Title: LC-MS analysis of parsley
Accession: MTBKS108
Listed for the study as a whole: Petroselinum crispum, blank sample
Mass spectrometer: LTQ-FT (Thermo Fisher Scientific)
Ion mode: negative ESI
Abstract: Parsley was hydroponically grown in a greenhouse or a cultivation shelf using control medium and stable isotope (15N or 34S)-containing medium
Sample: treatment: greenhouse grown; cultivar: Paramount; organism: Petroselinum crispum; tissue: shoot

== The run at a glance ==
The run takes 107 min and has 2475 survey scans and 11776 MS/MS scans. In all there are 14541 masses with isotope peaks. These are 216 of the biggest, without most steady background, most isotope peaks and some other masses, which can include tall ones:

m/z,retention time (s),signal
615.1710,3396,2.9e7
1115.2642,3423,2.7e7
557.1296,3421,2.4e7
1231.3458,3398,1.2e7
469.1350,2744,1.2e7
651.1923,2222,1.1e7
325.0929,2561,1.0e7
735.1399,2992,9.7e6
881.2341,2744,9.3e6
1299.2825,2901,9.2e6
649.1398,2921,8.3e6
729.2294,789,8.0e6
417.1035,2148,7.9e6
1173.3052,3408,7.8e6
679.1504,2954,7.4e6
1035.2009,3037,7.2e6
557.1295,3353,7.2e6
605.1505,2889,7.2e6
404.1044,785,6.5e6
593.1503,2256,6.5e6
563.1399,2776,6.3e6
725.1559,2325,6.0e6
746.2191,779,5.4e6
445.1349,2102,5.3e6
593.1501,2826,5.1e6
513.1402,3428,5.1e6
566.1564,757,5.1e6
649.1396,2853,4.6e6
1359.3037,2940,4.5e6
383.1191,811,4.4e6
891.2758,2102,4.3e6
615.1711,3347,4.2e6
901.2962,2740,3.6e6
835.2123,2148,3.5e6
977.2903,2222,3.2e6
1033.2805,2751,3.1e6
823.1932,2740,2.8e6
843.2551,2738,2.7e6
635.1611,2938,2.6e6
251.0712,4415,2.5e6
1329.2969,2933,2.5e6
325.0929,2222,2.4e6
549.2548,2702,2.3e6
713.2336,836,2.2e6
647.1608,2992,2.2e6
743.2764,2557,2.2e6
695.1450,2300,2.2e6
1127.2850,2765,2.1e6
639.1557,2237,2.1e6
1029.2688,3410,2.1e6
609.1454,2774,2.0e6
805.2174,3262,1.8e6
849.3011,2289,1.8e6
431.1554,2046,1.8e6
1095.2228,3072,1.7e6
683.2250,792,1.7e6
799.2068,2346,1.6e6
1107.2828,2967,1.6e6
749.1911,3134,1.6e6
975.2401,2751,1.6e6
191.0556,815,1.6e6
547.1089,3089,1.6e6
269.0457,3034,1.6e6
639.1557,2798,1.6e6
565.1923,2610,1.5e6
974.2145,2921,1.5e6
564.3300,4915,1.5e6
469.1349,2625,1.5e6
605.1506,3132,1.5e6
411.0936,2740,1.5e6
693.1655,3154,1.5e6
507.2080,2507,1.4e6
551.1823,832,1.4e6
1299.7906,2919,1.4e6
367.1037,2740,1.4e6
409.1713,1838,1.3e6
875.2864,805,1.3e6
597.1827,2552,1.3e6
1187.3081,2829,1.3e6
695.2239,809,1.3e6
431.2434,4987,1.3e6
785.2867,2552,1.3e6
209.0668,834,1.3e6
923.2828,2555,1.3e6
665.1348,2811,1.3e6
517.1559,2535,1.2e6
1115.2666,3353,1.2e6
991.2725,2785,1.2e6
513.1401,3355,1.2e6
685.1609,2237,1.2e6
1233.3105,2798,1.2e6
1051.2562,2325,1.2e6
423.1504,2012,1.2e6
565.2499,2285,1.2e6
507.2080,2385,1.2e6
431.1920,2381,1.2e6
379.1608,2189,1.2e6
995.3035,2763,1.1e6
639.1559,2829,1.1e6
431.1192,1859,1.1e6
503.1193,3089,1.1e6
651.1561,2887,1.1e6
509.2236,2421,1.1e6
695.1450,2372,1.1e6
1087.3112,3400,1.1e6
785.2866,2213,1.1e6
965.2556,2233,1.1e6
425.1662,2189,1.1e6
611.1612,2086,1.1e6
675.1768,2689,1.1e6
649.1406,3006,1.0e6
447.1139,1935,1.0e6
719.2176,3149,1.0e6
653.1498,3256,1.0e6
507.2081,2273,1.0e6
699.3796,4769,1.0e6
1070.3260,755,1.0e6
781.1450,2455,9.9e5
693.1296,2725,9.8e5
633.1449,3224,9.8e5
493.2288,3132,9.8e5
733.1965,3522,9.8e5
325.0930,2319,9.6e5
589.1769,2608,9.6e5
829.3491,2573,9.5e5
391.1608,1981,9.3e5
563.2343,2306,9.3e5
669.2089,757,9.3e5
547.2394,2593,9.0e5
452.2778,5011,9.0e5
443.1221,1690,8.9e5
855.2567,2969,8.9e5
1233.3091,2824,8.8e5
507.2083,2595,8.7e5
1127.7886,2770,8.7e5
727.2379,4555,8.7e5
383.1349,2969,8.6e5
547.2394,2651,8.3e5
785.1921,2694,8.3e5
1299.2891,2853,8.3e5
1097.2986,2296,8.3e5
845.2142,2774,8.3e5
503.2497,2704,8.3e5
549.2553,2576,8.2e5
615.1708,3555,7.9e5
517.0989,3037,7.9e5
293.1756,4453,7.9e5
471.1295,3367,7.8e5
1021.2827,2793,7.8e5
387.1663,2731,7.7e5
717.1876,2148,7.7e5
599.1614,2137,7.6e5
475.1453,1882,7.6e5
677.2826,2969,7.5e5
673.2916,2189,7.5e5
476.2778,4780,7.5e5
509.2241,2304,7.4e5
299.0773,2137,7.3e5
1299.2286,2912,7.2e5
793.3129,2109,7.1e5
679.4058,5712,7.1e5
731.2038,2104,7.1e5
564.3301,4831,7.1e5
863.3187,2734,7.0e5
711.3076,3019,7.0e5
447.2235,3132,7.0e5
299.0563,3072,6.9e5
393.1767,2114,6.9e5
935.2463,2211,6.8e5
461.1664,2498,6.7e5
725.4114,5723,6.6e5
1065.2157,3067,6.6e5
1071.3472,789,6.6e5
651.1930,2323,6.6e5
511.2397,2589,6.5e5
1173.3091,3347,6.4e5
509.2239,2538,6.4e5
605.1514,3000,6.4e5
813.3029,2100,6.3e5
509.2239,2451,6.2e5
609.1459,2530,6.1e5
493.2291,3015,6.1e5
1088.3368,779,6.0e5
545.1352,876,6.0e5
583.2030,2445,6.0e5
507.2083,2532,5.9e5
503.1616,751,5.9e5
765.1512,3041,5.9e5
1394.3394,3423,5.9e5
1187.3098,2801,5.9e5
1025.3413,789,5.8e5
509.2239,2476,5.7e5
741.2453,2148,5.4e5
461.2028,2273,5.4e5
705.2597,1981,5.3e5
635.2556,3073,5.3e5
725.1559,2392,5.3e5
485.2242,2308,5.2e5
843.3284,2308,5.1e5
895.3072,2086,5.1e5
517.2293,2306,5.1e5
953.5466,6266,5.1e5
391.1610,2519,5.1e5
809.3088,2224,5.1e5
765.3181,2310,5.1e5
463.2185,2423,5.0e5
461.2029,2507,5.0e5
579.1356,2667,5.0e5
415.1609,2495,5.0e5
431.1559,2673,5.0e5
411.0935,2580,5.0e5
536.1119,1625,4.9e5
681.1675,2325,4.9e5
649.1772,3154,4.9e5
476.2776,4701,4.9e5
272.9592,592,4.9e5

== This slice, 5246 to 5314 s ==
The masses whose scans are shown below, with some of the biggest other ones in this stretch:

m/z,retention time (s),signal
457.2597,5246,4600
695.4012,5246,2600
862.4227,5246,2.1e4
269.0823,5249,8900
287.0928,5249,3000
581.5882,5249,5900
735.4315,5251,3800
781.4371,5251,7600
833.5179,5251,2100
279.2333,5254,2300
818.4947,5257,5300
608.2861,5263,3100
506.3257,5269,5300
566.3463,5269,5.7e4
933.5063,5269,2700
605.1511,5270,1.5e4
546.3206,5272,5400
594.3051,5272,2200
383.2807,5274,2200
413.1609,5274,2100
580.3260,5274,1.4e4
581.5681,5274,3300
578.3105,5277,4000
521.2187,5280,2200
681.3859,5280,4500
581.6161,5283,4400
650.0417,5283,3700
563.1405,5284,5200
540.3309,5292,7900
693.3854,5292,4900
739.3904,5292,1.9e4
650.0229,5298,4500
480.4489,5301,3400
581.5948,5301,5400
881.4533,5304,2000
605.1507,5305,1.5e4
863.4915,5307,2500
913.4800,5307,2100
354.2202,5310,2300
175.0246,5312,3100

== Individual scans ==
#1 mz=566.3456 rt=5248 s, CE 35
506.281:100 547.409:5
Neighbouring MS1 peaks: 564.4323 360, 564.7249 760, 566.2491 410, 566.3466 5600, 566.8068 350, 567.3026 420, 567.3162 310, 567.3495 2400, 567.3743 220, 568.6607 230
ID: Best ion formula, uncertain: C27H53NO9P-. A better scan would help confirm this. Some main peaks are unassigned, so the spectrum may be mixed.

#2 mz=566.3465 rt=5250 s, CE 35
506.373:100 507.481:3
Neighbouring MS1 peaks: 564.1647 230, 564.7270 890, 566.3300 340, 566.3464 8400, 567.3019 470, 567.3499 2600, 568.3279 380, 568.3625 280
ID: Best ion formula, uncertain: C27H53NO9P-. A better scan would help confirm this.

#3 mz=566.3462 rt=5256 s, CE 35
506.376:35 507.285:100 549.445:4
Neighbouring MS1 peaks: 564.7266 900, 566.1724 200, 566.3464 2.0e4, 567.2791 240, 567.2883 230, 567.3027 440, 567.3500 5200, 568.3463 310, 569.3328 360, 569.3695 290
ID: Best ion formula, uncertain: C27H53NO9P-. A better scan would help confirm this. Some main peaks are unassigned, so the spectrum may be mixed.

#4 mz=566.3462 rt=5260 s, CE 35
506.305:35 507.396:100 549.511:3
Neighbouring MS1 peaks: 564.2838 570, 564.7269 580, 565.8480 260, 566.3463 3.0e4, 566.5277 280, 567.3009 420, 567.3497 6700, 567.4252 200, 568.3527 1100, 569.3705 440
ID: Best ion formula, uncertain: C27H53NO9P-. A better scan would help confirm this. Some main peaks are unassigned, so the spectrum may be mixed.

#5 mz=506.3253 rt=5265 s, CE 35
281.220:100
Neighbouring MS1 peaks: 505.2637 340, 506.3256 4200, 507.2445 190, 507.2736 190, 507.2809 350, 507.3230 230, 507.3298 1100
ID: Best ion formula, uncertain: C25H49NO7P-. This ion alone may not settle the call.

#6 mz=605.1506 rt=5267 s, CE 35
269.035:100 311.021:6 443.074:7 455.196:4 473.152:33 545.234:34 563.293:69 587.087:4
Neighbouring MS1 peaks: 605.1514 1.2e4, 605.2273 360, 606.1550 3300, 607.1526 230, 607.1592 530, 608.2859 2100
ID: The ion is C28H29O15-. A better scan would help confirm this. Some main peaks are unassigned, so the spectrum may be mixed.

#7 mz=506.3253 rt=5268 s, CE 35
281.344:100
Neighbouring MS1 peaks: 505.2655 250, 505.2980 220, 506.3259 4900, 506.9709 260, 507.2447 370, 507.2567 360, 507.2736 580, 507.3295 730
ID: Best ion formula, uncertain: C25H49NO7P-. This ion alone may not settle the call.

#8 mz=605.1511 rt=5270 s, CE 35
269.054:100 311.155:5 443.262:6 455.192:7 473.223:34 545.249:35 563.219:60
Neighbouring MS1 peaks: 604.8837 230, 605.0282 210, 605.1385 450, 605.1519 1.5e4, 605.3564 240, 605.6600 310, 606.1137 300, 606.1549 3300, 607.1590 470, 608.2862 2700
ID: The ion is C28H29O15-. A better scan would help confirm this. Some main peaks are unassigned, so the spectrum may be mixed.

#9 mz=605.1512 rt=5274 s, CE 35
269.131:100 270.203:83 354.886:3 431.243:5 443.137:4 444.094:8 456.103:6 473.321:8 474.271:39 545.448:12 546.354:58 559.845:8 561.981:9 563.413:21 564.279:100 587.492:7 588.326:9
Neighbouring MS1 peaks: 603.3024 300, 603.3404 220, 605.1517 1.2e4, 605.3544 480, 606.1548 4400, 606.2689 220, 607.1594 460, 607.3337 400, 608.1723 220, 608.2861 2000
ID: The ion is C28H29O15-. A better scan would help confirm this. Some main peaks are unassigned, so the spectrum may be mixed.

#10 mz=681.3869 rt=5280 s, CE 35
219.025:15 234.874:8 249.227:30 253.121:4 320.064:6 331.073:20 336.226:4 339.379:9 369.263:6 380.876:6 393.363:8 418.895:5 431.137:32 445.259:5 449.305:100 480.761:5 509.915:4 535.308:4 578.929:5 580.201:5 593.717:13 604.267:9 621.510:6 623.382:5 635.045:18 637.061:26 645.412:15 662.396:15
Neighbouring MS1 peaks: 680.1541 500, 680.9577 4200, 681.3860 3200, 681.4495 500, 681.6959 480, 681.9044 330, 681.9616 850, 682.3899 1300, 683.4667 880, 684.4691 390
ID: Best ion formula, uncertain: C36H57O12-. A better scan would help confirm this. Some main peaks are unassigned, so the spectrum may be mixed. The spectrum may be mixed.

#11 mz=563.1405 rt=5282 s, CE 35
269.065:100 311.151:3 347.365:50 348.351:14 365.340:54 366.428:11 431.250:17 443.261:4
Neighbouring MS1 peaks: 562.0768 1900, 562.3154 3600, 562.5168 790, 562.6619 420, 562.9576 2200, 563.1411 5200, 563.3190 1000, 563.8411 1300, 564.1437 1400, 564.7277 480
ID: Best ion formula, uncertain: C26H27O14-. Some main peaks are unassigned, so the spectrum may be mixed. The spectrum may be mixed.

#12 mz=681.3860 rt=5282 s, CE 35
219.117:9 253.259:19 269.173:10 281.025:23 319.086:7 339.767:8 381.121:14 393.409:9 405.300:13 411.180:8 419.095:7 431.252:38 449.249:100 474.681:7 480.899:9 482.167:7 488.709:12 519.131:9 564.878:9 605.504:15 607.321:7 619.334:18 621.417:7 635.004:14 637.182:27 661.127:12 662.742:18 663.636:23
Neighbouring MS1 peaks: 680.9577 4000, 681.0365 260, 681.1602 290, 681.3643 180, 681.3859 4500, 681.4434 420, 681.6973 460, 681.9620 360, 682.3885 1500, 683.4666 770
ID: Best ion formula, uncertain: C36H57O12-. Some main peaks are unassigned, so the spectrum may be mixed. The spectrum may be mixed.

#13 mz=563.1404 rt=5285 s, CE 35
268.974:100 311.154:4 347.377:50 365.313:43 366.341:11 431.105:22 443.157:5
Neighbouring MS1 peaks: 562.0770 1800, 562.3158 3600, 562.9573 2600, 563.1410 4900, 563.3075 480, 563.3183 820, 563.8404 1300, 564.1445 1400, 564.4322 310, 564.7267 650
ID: Best ion formula, uncertain: C26H27O14-. A better scan would help confirm this. Some main peaks are unassigned, so the spectrum may be mixed. The spectrum may be mixed.

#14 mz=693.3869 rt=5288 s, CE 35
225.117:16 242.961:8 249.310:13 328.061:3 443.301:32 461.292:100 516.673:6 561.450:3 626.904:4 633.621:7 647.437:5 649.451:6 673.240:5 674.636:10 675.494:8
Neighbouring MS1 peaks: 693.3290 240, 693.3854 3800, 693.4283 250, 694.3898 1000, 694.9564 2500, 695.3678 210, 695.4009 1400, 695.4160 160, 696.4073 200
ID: Candidate ion formulas, none certain: C34H61O12S-, score 0.13. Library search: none.

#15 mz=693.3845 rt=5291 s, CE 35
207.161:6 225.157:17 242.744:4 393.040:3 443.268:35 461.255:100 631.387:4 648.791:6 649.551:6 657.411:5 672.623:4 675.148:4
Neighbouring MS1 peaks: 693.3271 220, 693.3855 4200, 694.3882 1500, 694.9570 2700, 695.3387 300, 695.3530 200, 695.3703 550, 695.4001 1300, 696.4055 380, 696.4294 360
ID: Best ion formula, uncertain: C37H57O12-. Confidence 0.58.
Annotated peaks:
  461.255 = C26H37O7-
  631.387 = C36H55O9-

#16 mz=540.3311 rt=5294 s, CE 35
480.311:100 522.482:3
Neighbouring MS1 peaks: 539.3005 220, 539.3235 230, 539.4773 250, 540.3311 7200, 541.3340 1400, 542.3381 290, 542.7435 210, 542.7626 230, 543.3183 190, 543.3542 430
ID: The ion is C25H51NO9P-. Confidence 0.90.
Annotated peaks:
  480.311 = C23H47NO7P-

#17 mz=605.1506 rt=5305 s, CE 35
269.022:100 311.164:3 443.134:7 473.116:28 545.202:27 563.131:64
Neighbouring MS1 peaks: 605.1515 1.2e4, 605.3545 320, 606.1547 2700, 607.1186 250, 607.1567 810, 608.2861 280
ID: The ion is C28H29O15-. A better scan would help confirm this. Some main peaks are unassigned, so the spectrum may be mixed.

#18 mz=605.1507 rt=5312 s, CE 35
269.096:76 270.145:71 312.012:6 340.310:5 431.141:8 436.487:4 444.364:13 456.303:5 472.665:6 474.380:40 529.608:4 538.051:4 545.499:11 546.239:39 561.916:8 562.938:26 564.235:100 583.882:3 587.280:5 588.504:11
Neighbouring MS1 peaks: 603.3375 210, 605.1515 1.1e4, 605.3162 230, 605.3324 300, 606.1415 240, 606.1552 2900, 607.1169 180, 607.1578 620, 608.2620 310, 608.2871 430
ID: Best ion formula, uncertain: C28H29O15-. Some main peaks are unassigned, so the spectrum may be mixed.

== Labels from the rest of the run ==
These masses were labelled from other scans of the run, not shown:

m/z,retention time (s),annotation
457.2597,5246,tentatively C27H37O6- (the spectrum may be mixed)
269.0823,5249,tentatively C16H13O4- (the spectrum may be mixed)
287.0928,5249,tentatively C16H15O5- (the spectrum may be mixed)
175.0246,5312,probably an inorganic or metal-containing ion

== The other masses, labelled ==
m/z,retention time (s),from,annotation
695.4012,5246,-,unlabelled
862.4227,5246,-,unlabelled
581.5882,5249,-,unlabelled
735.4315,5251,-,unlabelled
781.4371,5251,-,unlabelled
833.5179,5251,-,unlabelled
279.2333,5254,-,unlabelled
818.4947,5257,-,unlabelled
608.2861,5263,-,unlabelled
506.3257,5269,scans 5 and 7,tentatively C25H49NO7P-
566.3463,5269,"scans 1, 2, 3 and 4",tentatively C27H53NO9P- (the spectrum may be mixed)
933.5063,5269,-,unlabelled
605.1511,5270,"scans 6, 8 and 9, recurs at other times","probably C28H29O15- (the spectrum may be mixed) (perhaps background, or a peak's tail)"
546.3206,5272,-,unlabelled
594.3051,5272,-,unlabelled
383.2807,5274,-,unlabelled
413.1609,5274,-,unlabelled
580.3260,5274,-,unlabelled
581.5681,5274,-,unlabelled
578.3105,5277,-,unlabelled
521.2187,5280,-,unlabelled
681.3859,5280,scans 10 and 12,tentatively C36H57O12- (the spectrum may be mixed)
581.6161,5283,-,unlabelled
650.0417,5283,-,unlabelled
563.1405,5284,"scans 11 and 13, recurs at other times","tentatively C26H27O14- (the spectrum may be mixed) (perhaps background, or a peak's tail)"
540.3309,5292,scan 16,C25H51NO9P-
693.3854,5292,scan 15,tentatively C37H57O12-
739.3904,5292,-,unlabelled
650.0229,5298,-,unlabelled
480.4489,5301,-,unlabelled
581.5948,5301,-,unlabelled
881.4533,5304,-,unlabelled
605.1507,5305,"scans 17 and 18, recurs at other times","probably C28H29O15- (the spectrum may be mixed) (perhaps background, or a peak's tail)"
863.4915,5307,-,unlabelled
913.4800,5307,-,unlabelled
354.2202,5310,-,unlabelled